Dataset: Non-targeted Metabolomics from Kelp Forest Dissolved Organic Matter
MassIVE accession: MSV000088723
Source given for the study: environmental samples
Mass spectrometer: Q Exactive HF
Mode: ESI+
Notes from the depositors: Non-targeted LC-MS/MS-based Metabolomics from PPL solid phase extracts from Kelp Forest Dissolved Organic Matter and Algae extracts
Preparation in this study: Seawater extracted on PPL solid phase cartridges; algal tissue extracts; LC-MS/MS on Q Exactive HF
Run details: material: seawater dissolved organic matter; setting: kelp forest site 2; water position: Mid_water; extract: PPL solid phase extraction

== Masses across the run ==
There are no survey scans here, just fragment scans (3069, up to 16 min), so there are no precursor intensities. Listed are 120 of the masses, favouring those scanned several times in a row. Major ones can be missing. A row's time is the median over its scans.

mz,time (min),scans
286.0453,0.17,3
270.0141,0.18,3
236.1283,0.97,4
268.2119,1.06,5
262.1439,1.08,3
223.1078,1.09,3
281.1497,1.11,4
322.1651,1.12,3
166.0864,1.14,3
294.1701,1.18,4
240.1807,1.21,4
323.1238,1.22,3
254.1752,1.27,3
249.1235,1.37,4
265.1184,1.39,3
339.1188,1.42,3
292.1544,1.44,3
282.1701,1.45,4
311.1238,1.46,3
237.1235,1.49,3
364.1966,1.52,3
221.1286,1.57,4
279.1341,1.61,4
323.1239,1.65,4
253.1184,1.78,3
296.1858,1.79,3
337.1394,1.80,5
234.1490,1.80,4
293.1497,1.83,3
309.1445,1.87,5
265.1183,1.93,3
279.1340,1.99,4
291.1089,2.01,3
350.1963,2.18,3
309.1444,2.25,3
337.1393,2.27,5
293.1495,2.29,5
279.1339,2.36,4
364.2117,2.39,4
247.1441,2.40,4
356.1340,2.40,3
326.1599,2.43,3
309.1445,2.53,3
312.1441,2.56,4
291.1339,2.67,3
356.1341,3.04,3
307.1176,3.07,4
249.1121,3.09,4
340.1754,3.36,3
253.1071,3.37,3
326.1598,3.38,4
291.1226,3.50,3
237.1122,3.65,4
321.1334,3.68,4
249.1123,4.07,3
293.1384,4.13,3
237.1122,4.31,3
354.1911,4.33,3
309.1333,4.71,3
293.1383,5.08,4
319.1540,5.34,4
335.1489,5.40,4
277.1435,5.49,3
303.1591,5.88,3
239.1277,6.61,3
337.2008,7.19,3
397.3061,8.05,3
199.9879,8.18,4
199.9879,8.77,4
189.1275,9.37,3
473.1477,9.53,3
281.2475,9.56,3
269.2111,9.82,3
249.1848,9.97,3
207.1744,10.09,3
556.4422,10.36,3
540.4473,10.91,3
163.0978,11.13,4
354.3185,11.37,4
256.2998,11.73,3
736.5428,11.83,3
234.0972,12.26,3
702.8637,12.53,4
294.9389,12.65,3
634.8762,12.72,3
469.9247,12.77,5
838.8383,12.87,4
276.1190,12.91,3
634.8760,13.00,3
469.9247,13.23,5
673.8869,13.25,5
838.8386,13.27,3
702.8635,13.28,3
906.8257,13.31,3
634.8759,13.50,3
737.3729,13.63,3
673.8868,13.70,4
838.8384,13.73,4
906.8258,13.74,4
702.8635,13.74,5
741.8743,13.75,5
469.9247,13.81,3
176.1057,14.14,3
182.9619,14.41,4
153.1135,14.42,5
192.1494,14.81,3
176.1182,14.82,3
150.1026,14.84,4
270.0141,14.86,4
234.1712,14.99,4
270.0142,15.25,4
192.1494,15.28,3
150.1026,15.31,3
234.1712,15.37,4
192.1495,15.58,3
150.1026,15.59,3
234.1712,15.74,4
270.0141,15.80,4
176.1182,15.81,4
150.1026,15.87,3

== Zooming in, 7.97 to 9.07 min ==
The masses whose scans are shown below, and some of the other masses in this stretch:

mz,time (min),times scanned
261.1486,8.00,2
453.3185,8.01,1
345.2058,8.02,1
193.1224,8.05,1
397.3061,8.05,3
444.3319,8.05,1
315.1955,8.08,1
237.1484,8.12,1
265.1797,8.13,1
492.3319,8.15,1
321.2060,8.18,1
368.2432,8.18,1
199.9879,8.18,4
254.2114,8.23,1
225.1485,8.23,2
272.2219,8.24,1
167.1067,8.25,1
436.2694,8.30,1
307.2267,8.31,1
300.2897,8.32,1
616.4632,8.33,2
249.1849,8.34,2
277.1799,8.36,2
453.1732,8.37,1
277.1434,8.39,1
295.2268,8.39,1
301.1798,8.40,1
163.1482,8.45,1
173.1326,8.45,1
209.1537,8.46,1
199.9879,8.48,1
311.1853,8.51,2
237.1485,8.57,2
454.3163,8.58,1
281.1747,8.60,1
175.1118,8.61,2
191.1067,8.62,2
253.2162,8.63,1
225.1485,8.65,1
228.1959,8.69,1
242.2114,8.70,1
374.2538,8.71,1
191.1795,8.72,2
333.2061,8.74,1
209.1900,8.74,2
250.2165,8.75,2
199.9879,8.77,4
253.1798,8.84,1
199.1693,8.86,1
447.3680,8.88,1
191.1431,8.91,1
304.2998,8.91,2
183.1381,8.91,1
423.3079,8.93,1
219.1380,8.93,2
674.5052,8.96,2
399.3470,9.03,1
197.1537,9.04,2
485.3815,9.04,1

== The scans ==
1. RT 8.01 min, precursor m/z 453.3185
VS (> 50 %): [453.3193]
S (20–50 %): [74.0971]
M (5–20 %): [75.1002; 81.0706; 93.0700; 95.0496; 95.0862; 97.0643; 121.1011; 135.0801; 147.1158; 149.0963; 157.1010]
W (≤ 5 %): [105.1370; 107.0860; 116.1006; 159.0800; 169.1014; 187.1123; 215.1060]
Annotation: Fragments with one fitting formula: 169.1014 C13H13+, 149.0963 C10H13O+, 121.1011 C9H13+, 107.0860 C8H11+, 95.0862 C7H11+, 95.0496 C6H7O+, 93.0700 C7H9+, 81.0706 C6H9+, 74.0971 C4H12N+.

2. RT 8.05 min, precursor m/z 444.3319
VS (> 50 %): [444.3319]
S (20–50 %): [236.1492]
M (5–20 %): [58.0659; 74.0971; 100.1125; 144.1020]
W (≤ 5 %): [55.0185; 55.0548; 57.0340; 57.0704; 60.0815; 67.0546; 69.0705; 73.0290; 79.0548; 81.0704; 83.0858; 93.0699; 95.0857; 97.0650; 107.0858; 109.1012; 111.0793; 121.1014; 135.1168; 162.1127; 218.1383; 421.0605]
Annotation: [M+H]+ of LDGTS 14:1, C24H45NO6 (rule-based lipid annotation).
Annotated peaks:
  55.0185 = C3H3O+
  55.0548 = C4H7+
  57.0340 = C3H5O+
  57.0704 = C4H9+
  58.0659 = C3H8N+
  67.0546 = C5H7+
  69.0705 = C5H9+
  73.0290 = C3H5O2+
  74.0971 = C4H12N+
  79.0548 = C6H7+
  81.0704 = C6H9+
  83.0858 = C6H11+
  93.0699 = C7H9+
  95.0857 = C7H11+
  97.0650 = C6H9O+
  100.1125 = C6H14N+
  107.0858 = C8H11+
  109.1012 = C8H13+
  121.1014 = C9H13+
  135.1168 = C10H15+
  144.1020 = C7H14NO2+
  162.1127 = C7H16NO3+
  218.1383 = C10H20NO4+
  236.1492 = C10H22NO5+
  444.3319 = precursor

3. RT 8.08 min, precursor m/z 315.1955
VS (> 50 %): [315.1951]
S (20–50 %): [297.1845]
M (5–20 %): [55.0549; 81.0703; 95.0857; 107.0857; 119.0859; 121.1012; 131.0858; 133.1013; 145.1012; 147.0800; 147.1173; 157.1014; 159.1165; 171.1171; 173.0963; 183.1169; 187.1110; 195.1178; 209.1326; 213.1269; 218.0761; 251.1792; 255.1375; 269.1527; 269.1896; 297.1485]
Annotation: The ion is C20H27O3+.
Annotated peaks:
  55.0549 = C4H7+
  81.0703 = C6H9+
  95.0857 = C7H11+
  107.0857 = C8H11+
  119.0859 = C9H11+ (C11H16O3 lost)
  121.1012 = C9H13+ (C11H14O3 lost)
  131.0858 = C10H11+ (C10H16O3 lost)
  133.1013 = C10H13+ (C10H14O3 lost)
  145.1012 = C11H13+ (C9H14O3 lost)
  147.0800 = C10H11O+ (C10H16O2 lost)
  147.1173 = C11H15+ (C9H12O3 lost)
  157.1014 = C12H13+ (C8H14O3 lost)
  159.1165 = C12H15+ (C8H12O3 lost)
  171.1171 = C13H15+ (C7H12O3 lost)
  173.0963 = C12H13O+ (C8H14O2 lost)
  183.1169 = C14H15+ (C6H12O3 lost)
  195.1178 = C15H15+ (C5H12O3 lost)
  209.1326 = C16H17+ (C4H10O3 lost)
  251.1792 = C19H23+ (CH2O2 + H2O lost)
  315.1951 = precursor

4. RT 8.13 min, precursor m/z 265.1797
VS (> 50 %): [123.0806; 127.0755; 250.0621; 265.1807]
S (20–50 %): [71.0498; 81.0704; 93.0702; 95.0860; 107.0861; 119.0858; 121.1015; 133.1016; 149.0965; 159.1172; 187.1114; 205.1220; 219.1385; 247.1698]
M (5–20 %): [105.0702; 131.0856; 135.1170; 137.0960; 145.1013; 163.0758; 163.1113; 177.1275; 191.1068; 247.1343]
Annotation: Ion C16H25O3+, likely [M+H]+ of C16H24O3; structure open.
Annotated peaks:
  71.0498 = C4H7O+ (C12H18O2 lost)
  81.0704 = C6H9+ (C10H16O3 lost)
  93.0702 = C7H9+ (C9H16O3 lost)
  95.0860 = C7H11+ (C9H14O3 lost)
  105.0702 = C8H9+ (C8H16O3 lost)
  107.0861 = C8H11+ (C8H14O3 lost)
  119.0858 = C9H11+ (C7H14O3 lost)
  121.1015 = C9H13+ (C7H12O3 lost)
  123.0806 = C8H11O+ (C8H14O2 lost)
  127.0755 = C7H11O2+ (C9H14O lost)
  131.0856 = C10H11+ (C6H14O3 lost)
  133.1016 = C10H13+ (C6H12O3 lost)
  135.1170 = C10H15+ (C6H10O3 lost)
  137.0960 = C9H13O+ (C7H12O2 lost)
  145.1013 = C11H13+ (C5H12O3 lost)
  149.0965 = C10H13O+ (C6H12O2 lost)
  159.1172 = C12H15+ (C4H10O3 lost)
  163.0758 = C10H11O2+ (C6H14O lost)
  163.1113 = C11H15O+ (C5H10O2 lost)
  177.1275 = C12H17O+ (C4H8O2 lost)
  187.1114 = C13H15O+
  191.1068 = C12H15O2+ (C4H10O lost)
  205.1220 = C13H17O2+ (C3H8O lost)
  219.1385 = C14H19O2+ (C2H6O lost)
  247.1698 = C16H23O2+ (H2O lost)
  265.1807 = precursor

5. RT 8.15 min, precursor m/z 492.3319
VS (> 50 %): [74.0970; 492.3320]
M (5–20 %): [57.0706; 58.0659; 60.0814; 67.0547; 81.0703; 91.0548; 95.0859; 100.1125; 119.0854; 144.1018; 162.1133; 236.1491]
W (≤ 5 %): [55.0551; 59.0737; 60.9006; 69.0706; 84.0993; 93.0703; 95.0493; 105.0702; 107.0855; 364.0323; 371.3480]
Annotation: [M+H]+ of LDGTS 18:5, C28H45NO6 (rule-based lipid annotation).
Annotated peaks:
  55.0551 = C4H7+
  57.0706 = C4H9+
  58.0659 = C3H8N+
  67.0547 = C5H7+
  69.0706 = C5H9+
  74.0970 = C4H12N+
  81.0703 = C6H9+
  91.0548 = C7H7+
  93.0703 = C7H9+
  95.0493 = C6H7O+
  95.0859 = C7H11+
  100.1125 = C6H14N+
  105.0702 = C8H9+
  107.0855 = C8H11+
  119.0854 = C9H11+
  144.1018 = C7H14NO2+
  162.1133 = C7H16NO3+
  236.1491 = C10H22NO5+
  492.3320 = precursor

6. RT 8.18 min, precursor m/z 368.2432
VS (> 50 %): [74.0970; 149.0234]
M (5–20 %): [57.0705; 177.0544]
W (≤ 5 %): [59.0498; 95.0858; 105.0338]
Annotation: Ion formula probably C20H34NO5+.
Annotated peaks:
  57.0705 = C4H9+
  59.0498 = C3H7O+
  105.0338 = C7H5O+
  149.0234 = C8H5O3+
  177.0544 = C10H9O3+

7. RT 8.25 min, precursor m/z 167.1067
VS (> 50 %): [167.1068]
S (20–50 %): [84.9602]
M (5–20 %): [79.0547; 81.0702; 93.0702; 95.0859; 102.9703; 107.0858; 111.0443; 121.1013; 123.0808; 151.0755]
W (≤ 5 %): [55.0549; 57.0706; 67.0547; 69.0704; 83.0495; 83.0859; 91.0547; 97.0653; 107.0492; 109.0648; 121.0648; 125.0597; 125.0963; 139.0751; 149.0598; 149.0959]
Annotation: The ion is C10H15O2+.
Annotated peaks:
  55.0549 = C4H7+ (C6H8O2 lost)
  57.0706 = C4H9+ (C6H6O2 lost)
  67.0547 = C5H7+ (C5H8O2 lost)
  69.0704 = C5H9+ (C5H6O2 lost)
  79.0547 = C6H7+ (C4H8O2 lost)
  81.0702 = C6H9+ (C4H6O2 lost)
  83.0495 = C5H7O+ (C5H8O lost)
  83.0859 = C6H11+ (C4H4O2 lost)
  91.0547 = C7H7+ (C3H8O2 lost)
  93.0702 = C7H9+ (C3H6O2 lost)
  95.0859 = C7H11+ (C3H4O2 lost)
  97.0653 = C6H9O+ (C4H6O lost)
  107.0492 = C7H7O+ (C3H8O lost)
  107.0858 = C8H11+ (C2H4O2 lost)
  109.0648 = C7H9O+ (C3H6O lost)
  111.0443 = C6H7O2+ (C4H8 lost)
  121.0648 = C8H9O+ (C2H6O lost)
  121.1013 = C9H13+ (CH2O2 lost)
  123.0808 = C8H11O+ (C2H4O lost)
  125.0597 = C7H9O2+ (C3H6 lost)
  125.0963 = C8H13O+ (C2H2O lost)
  139.0751 = C8H11O2+ (C2H4 lost)
  149.0959 = C10H13O+ (H2O lost)
  151.0755 = C9H11O2+ (CH4 lost)
  167.1068 = precursor

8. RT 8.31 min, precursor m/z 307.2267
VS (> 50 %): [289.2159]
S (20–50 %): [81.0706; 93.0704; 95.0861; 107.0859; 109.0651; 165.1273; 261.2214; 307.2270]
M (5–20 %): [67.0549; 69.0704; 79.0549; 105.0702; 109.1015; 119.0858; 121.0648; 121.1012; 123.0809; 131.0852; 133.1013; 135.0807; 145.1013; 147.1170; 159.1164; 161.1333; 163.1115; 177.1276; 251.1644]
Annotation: The ion is C19H31O3+.
Structure candidates for C19H30O3 [M+H]+, most likely first:
  9-(3-methyl-5-pentylfuran-2-yl)non-8-enoic acid, CCCCCc1cc(C)c(C=CCCCCCCC(=O)O)o1, p=17%
  other, p=83%
Annotated peaks:
  67.0549 = C5H7+
  69.0704 = C5H9+
  79.0549 = C6H7+
  81.0706 = C6H9+
  93.0704 = C7H9+
  95.0861 = C7H11+
  105.0702 = C8H9+
  107.0859 = C8H11+
  109.0651 = C7H9O+ (C12H22O2 lost)
  109.1015 = C8H13+ (C11H18O3 lost)
  119.0858 = C9H11+ (C10H20O3 lost)
  121.0648 = C8H9O+ (C11H22O2 lost)
  121.1012 = C9H13+ (C10H18O3 lost)
  123.0809 = C8H11O+ (C11H20O2 lost)
  131.0852 = C10H11+ (C9H20O3 lost)
  133.1013 = C10H13+ (C9H18O3 lost)
  135.0807 = C9H11O+ (C10H20O2 lost)
  145.1013 = C11H13+ (C8H18O3 lost)
  147.1170 = C11H15+ (C8H16O3 lost)
  159.1164 = C12H15+ (C7H16O3 lost)
  161.1333 = C12H17+ (C7H14O3 lost)
  163.1115 = C11H15O+ (C8H16O2 lost)
  165.1273 = C11H17O+ (C8H14O2 lost)
  177.1276 = C12H17O+ (C7H14O2 lost)
  251.1644 = C15H23O3+ (C4H8 lost)
  261.2214 = C18H29O+ (CH2O2 lost)
  307.2270 = precursor

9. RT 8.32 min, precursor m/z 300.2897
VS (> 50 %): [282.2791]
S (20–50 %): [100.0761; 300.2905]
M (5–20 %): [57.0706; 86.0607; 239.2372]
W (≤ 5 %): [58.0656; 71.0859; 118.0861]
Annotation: A weak lead: SPB 18:1;O2, C18H37NO2, [M+H]+.
Annotated peaks:
  57.0706 = C4H9+
  86.0607 = C4H8NO+
  100.0761 = C5H10NO+
  239.2372 = C16H31O+ (C2H7NO lost)
  282.2791 = C18H36NO+ (H2O lost)
  300.2905 = precursor

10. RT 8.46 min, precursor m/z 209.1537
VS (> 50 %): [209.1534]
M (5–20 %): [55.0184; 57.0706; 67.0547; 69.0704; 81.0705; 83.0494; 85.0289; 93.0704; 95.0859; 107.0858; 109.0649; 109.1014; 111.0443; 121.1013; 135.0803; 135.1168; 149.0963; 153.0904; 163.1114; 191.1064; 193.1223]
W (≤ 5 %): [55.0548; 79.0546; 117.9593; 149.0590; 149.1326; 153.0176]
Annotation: The ion is C13H21O2+. A better scan would help confirm this.
Annotated peaks:
  55.0184 = C3H3O+ (C10H18O lost)
  55.0548 = C4H7+ (C9H14O2 lost)
  57.0706 = C4H9+ (C9H12O2 lost)
  67.0547 = C5H7+ (C8H14O2 lost)
  69.0704 = C5H9+ (C8H12O2 lost)
  79.0546 = C6H7+ (C7H14O2 lost)
  81.0705 = C6H9+ (C7H12O2 lost)
  83.0494 = C5H7O+ (C8H14O lost)
  85.0289 = C4H5O2+ (C9H16 lost)
  93.0704 = C7H9+ (C6H12O2 lost)
  95.0859 = C7H11+ (C6H10O2 lost)
  107.0858 = C8H11+ (C5H10O2 lost)
  109.0649 = C7H9O+ (C6H12O lost)
  109.1014 = C8H13+ (C5H8O2 lost)
  111.0443 = C6H7O2+ (C7H14 lost)
  121.1013 = C9H13+ (C4H8O2 lost)
  135.0803 = C9H11O+ (C4H10O lost)
  135.1168 = C10H15+ (C3H6O2 lost)
  149.0963 = C10H13O+ (C3H8O lost)
  149.1326 = C11H17+ (C2H4O2 lost)
  163.1114 = C11H15O+ (C2H6O lost)
  193.1223 = C12H17O2+ (CH4 lost)
  209.1534 = precursor

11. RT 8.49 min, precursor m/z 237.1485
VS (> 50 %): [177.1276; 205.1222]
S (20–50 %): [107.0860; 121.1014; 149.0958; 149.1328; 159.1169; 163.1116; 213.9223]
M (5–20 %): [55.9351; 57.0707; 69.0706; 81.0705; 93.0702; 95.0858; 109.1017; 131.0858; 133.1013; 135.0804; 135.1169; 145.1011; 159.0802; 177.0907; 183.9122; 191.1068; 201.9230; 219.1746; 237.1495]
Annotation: Ion C14H21O3+, likely [M+H]+ of C14H20O3; structure open.
Annotated peaks:
  57.0707 = C4H9+ (C10H12O3 lost)
  69.0706 = C5H9+ (C9H12O3 lost)
  81.0705 = C6H9+ (C8H12O3 lost)
  93.0702 = C7H9+ (C7H12O3 lost)
  95.0858 = C7H11+ (C7H10O3 lost)
  107.0860 = C8H11+ (C6H10O3 lost)
  109.1017 = C8H13+ (C6H8O3 lost)
  121.1014 = C9H13+ (C5H8O3 lost)
  131.0858 = C10H11+ (C4H10O3 lost)
  133.1013 = C10H13+ (C4H8O3 lost)
  135.0804 = C9H11O+ (C5H10O2 lost)
  135.1169 = C10H15+ (C4H6O3 lost)
  145.1011 = C11H13+ (C3H8O3 lost)
  149.0958 = C10H13O+ (C4H8O2 lost)
  149.1328 = C11H17+ (C3H4O3 lost)
  159.0802 = C11H11O+
  159.1169 = C12H15+ (C2H6O3 lost)
  163.1116 = C11H15O+ (C3H6O2 lost)
  177.0907 = C11H13O2+ (C3H8O lost)
  177.1276 = C12H17O+ (C2H4O2 lost)
  191.1068 = C12H15O2+ (C2H6O lost)
  205.1222 = C13H17O2+ (CH4O lost)
  237.1495 = precursor

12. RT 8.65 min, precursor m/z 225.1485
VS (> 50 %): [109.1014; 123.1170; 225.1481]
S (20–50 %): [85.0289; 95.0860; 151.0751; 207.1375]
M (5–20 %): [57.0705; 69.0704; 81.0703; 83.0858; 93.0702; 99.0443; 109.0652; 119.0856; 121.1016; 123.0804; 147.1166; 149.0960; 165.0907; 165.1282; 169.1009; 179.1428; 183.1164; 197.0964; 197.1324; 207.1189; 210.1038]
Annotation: Ion C13H21O3+, likely [M+H]+ of C13H20O3; structure open.
Annotated peaks:
  57.0705 = C4H9+ (C9H12O3 lost)
  69.0704 = C5H9+ (C8H12O3 lost)
  81.0703 = C6H9+ (C7H12O3 lost)
  83.0858 = C6H11+ (C7H10O3 lost)
  85.0289 = C4H5O2+ (C9H16O lost)
  93.0702 = C7H9+ (C6H12O3 lost)
  95.0860 = C7H11+ (C6H10O3 lost)
  99.0443 = C5H7O2+ (C8H14O lost)
  109.0652 = C7H9O+ (C6H12O2 lost)
  109.1014 = C8H13+ (C5H8O3 lost)
  119.0856 = C9H11+ (C4H10O3 lost)
  121.1016 = C9H13+ (C4H8O3 lost)
  123.0804 = C8H11O+ (C5H10O2 lost)
  123.1170 = C9H15+ (C4H6O3 lost)
  147.1166 = C11H15+ (C2H6O3 lost)
  149.0960 = C10H13O+ (C3H8O2 lost)
  151.0751 = C9H11O2+ (C4H10O lost)
  165.0907 = C10H13O2+ (C3H8O lost)
  165.1282 = C11H17O+ (C2H4O2 lost)
  179.1428 = C12H19O+ (CH2O2 lost)
  225.1481 = precursor

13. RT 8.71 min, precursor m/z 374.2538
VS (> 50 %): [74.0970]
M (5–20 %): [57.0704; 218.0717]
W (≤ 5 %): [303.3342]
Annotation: Ion formula probably C19H36NO6+.
Annotated peaks:
  57.0704 = C4H9+
  74.0970 = C4H12N+

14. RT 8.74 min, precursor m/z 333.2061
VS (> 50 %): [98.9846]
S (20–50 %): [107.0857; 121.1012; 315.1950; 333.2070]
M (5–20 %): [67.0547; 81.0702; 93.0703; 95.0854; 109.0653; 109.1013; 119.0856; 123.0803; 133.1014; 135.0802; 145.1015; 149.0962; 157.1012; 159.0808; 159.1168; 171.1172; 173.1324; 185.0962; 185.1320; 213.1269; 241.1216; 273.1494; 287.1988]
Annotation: The ion is C20H29O4+.
Annotated peaks:
  67.0547 = C5H7+
  81.0702 = C6H9+
  93.0703 = C7H9+
  95.0854 = C7H11+
  107.0857 = C8H11+
  109.0653 = C7H9O+
  109.1013 = C8H13+
  119.0856 = C9H11+
  121.1012 = C9H13+
  123.0803 = C8H11O+
  133.1014 = C10H13+
  135.0802 = C9H11O+ (C11H18O3 lost)
  145.1015 = C11H13+ (C9H16O4 lost)
  149.0962 = C10H13O+ (C10H16O3 lost)
  157.1012 = C12H13+ (C8H16O4 lost)
  159.0808 = C11H11O+ (C9H18O3 lost)
  159.1168 = C12H15+ (C8H14O4 lost)
  171.1172 = C13H15+ (C7H14O4 lost)
  173.1324 = C13H17+ (C7H12O4 lost)
  185.0962 = C13H13O+ (C7H16O3 lost)
  273.1494 = C17H21O3+ (C3H8O lost)
  333.2070 = precursor

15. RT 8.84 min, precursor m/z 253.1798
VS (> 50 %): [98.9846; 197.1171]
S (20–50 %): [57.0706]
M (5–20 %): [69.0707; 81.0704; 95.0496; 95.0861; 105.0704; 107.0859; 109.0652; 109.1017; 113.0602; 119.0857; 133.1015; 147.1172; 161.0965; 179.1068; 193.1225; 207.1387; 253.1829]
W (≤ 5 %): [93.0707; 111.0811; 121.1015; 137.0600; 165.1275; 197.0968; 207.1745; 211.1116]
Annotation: Ion C15H25O3+, likely [M+H]+ of C15H24O3; structure open.

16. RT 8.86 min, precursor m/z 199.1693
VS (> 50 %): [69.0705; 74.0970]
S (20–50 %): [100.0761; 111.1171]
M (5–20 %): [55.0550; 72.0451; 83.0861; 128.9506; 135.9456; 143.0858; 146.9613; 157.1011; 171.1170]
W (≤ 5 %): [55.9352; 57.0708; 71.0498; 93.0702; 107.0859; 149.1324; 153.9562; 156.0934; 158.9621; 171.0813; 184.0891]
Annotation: The ion is C12H23O2+. Some main peaks are unassigned, so the spectrum may be mixed.

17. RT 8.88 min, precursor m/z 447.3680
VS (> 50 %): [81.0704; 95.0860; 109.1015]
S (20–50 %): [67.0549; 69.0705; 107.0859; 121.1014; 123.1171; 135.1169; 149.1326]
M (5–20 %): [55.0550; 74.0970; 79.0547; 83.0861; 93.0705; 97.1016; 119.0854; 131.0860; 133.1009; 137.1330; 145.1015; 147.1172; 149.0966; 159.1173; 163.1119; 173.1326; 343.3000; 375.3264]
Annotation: Ion formula probably C25H51O6+.
Annotated peaks:
  55.0550 = C4H7+
  67.0549 = C5H7+
  69.0705 = C5H9+
  79.0547 = C6H7+
  81.0704 = C6H9+
  83.0861 = C6H11+
  93.0705 = C7H9+
  95.0860 = C7H11+
  97.1016 = C7H13+
  107.0859 = C8H11+
  109.1015 = C8H13+
  119.0854 = C9H11+
  121.1014 = C9H13+
  123.1171 = C9H15+
  131.0860 = C10H11+
  133.1009 = C10H13+
  135.1169 = C10H15+
  137.1330 = C10H17+
  145.1015 = C11H13+
  147.1172 = C11H15+
  149.0966 = C10H13O+
  149.1326 = C11H17+
  159.1173 = C12H15+
  163.1119 = C11H15O+
  173.1326 = C13H17+
  343.3000 = C24H39O+
  375.3264 = C25H43O2+

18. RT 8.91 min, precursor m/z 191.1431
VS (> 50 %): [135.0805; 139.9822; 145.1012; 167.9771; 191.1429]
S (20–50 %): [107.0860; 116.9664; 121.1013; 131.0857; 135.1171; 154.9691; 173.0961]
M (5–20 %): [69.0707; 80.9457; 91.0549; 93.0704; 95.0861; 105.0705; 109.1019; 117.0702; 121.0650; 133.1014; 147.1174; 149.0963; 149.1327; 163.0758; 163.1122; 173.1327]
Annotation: The ion is C13H19O+.
Annotated peaks:
  69.0707 = C5H9+ (C8H10O lost)
  91.0549 = C7H7+ (C6H12O lost)
  93.0704 = C7H9+ (C6H10O lost)
  95.0861 = C7H11+ (C6H8O lost)
  105.0705 = C8H9+ (C5H10O lost)
  107.0860 = C8H11+ (C5H8O lost)
  109.1019 = C8H13+ (C5H6O lost)
  117.0702 = C9H9+ (C4H10O lost)
  121.0650 = C8H9O+ (C5H10 lost)
  121.1013 = C9H13+ (C4H6O lost)
  131.0857 = C10H11+ (C3H8O lost)
  133.1014 = C10H13+ (C3H6O lost)
  135.0805 = C9H11O+ (C4H8 lost)
  135.1171 = C10H15+ (C3H4O lost)
  145.1012 = C11H13+ (C2H6O lost)
  147.1174 = C11H15+ (C2H4O lost)
  149.0963 = C10H13O+ (C3H6 lost)
  149.1327 = C11H17+ (C2H2O lost)
  163.1122 = C11H15O+ (C2H4 lost)
  173.1327 = C13H17+ (H2O lost)
  191.1429 = precursor

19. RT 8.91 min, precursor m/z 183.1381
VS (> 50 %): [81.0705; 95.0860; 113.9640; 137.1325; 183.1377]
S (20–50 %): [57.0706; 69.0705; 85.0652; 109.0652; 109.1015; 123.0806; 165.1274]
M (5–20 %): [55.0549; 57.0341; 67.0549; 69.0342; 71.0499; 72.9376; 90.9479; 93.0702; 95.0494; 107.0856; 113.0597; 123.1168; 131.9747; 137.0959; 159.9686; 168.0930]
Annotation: Ion C11H19O2+, likely [M+H]+ of C11H18O2; structure open.
Annotated peaks:
  55.0549 = C4H7+ (C7H12O2 lost)
  57.0341 = C3H5O+ (C8H14O lost)
  57.0706 = C4H9+ (C7H10O2 lost)
  67.0549 = C5H7+ (C6H12O2 lost)
  69.0342 = C4H5O+ (C7H14O lost)
  69.0705 = C5H9+ (C6H10O2 lost)
  71.0499 = C4H7O+ (C7H12O lost)
  81.0705 = C6H9+ (C5H10O2 lost)
  85.0652 = C5H9O+ (C6H10O lost)
  93.0702 = C7H9+ (C4H10O2 lost)
  95.0494 = C6H7O+ (C5H12O lost)
  95.0860 = C7H11+ (C4H8O2 lost)
  107.0856 = C8H11+ (C3H8O2 lost)
  109.0652 = C7H9O+ (C4H10O lost)
  109.1015 = C8H13+ (C3H6O2 lost)
  113.0597 = C6H9O2+ (C5H10 lost)
  123.0806 = C8H11O+ (C3H8O lost)
  123.1168 = C9H15+ (C2H4O2 lost)
  137.0959 = C9H13O+ (C2H6O lost)
  137.1325 = C10H17+ (CH2O2 lost)
  165.1274 = C11H17O+ (H2O lost)
  183.1377 = precursor

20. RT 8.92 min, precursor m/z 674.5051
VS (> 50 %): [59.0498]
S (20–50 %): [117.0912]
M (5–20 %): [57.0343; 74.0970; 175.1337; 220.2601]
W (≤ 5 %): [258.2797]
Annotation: [M+NH4]+ of C33H68O12, probably PPG (11), CC(O)COC(C)COC(C)COC(C)COC(C)COC(C)COC(C)COC(C)COC(C)COC(C)COC(C)CO.
Structure candidates for C33H68O12 [M+NH4]+, most likely first:
  PPG (11), CC(O)COC(C)COC(C)COC(C)COC(C)COC(C)COC(C)COC(C)COC(C)COC(C)COC(C)CO, p=86%
  other, p=14%
Annotated peaks:
  57.0343 = C3H5O+
  59.0498 = C3H7O+
  117.0912 = C6H13O2+
  175.1337 = C9H19O3+
  258.2797 = C16H36NO+

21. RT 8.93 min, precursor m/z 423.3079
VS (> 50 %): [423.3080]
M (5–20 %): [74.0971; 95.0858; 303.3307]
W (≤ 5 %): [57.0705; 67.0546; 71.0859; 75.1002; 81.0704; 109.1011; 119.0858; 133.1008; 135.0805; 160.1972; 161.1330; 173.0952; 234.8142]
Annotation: Fragments with one fitting formula: 161.1330 C12H17+, 135.0805 C9H11O+, 119.0858 C9H11+, 109.1011 C8H13+, 95.0858 C7H11+, 81.0704 C6H9+, 74.0971 C4H12N+, 71.0859 C5H11+, 67.0546 C5H7+.

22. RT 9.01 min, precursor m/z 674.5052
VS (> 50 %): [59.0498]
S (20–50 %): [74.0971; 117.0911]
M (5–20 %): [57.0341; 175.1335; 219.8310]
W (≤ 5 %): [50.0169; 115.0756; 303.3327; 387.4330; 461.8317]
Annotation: The ion is C33H72NO12+. Likely class: Organooxygen compounds.
Annotated peaks:
  57.0341 = C3H5O+
  59.0498 = C3H7O+
  115.0756 = C6H11O2+
  117.0911 = C6H13O2+
  175.1335 = C9H19O3+

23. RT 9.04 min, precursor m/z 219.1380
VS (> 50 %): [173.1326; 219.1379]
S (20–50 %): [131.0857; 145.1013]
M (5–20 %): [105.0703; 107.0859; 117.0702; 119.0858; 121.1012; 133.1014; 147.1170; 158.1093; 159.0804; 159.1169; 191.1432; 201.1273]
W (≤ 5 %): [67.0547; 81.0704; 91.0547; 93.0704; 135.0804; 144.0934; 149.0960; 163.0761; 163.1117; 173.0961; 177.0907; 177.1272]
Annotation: The ion is C14H19O2+.
Annotated peaks:
  81.0704 = C6H9+ (C8H10O2 lost)
  105.0703 = C8H9+ (C6H10O2 lost)
  107.0859 = C8H11+ (C6H8O2 lost)
  117.0702 = C9H9+ (C5H10O2 lost)
  119.0858 = C9H11+ (C5H8O2 lost)
  121.1012 = C9H13+ (C5H6O2 lost)
  131.0857 = C10H11+ (C4H8O2 lost)
  133.1014 = C10H13+ (C4H6O2 lost)
  135.0804 = C9H11O+ (C5H8O lost)
  145.1013 = C11H13+ (C3H6O2 lost)
  147.1170 = C11H15+ (C3H4O2 lost)
  159.0804 = C11H11O+ (C3H8O lost)
  159.1169 = C12H15+ (C2H4O2 lost)
  163.0761 = C10H11O2+ (C4H8 lost)
  173.1326 = C13H17+ (CH2O2 lost)
  177.0907 = C11H13O2+ (C3H6 lost)
  191.1432 = C13H19O+ (CO lost)
  201.1273 = C14H17O+ (H2O lost)
  219.1379 = precursor

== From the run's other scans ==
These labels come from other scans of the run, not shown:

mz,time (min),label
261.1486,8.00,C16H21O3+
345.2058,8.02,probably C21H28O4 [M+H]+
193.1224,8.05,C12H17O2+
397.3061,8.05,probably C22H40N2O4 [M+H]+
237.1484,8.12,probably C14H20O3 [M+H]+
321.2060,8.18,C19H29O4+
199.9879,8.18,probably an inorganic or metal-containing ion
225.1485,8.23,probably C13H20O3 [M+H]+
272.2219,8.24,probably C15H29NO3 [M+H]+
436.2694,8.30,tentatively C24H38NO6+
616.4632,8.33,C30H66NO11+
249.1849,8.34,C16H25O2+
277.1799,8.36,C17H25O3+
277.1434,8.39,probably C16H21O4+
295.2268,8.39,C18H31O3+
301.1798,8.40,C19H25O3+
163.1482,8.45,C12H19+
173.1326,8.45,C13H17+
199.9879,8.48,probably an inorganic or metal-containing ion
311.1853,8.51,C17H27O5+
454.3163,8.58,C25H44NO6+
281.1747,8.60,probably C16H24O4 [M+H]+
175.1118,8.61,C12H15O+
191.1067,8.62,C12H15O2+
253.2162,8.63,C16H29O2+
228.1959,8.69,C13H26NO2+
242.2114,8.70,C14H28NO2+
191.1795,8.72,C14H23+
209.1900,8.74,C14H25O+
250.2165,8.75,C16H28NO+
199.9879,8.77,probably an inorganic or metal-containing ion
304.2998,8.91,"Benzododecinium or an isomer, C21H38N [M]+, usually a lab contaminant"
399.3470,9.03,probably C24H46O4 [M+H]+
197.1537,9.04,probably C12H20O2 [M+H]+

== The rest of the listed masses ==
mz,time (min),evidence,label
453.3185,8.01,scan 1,unknown
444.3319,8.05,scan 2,"LDGTS 14:1, C24H45NO6 [M+H]+"
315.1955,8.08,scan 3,C20H27O3+
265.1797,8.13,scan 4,probably C16H24O3 [M+H]+
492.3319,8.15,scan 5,"LDGTS 18:5, C28H45NO6 [M+H]+"
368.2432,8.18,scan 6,tentatively C20H34NO5+
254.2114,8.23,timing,probably [M+H-H2O]+ of the molecule that gives 272.2219 (C15H29NO3)
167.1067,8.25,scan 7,C10H15O2+
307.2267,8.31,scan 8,C19H31O3+
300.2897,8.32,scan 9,"tentatively SPB 18:1;O2, C18H37NO2 [M+H]+"
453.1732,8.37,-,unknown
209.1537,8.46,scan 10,probably C13H21O2+
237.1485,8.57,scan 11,probably C14H20O3 [M+H]+
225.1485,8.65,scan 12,probably C13H20O3 [M+H]+
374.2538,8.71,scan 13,tentatively C19H36NO6+
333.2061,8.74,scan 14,C20H29O4+
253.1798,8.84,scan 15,probably C15H24O3 [M+H]+
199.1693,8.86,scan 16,probably C12H23O2+ (the spectrum may be mixed)
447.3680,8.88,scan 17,tentatively C25H51O6+
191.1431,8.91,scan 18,C13H19O+
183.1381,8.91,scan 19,probably C11H18O2 [M+H]+
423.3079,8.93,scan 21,unknown
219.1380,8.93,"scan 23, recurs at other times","C14H19O2+ (perhaps background, or a peak's tail)"
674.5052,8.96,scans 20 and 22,"likely PPG (11), C33H68O12 [M+NH4]+, usually a lab contaminant"
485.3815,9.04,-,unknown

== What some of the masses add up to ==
- At 8.24 min, 2 masses probably come from one molecule, C15H29NO3: 272.2219 [M+H]+ and 254.2114 [M+H-H2O]+.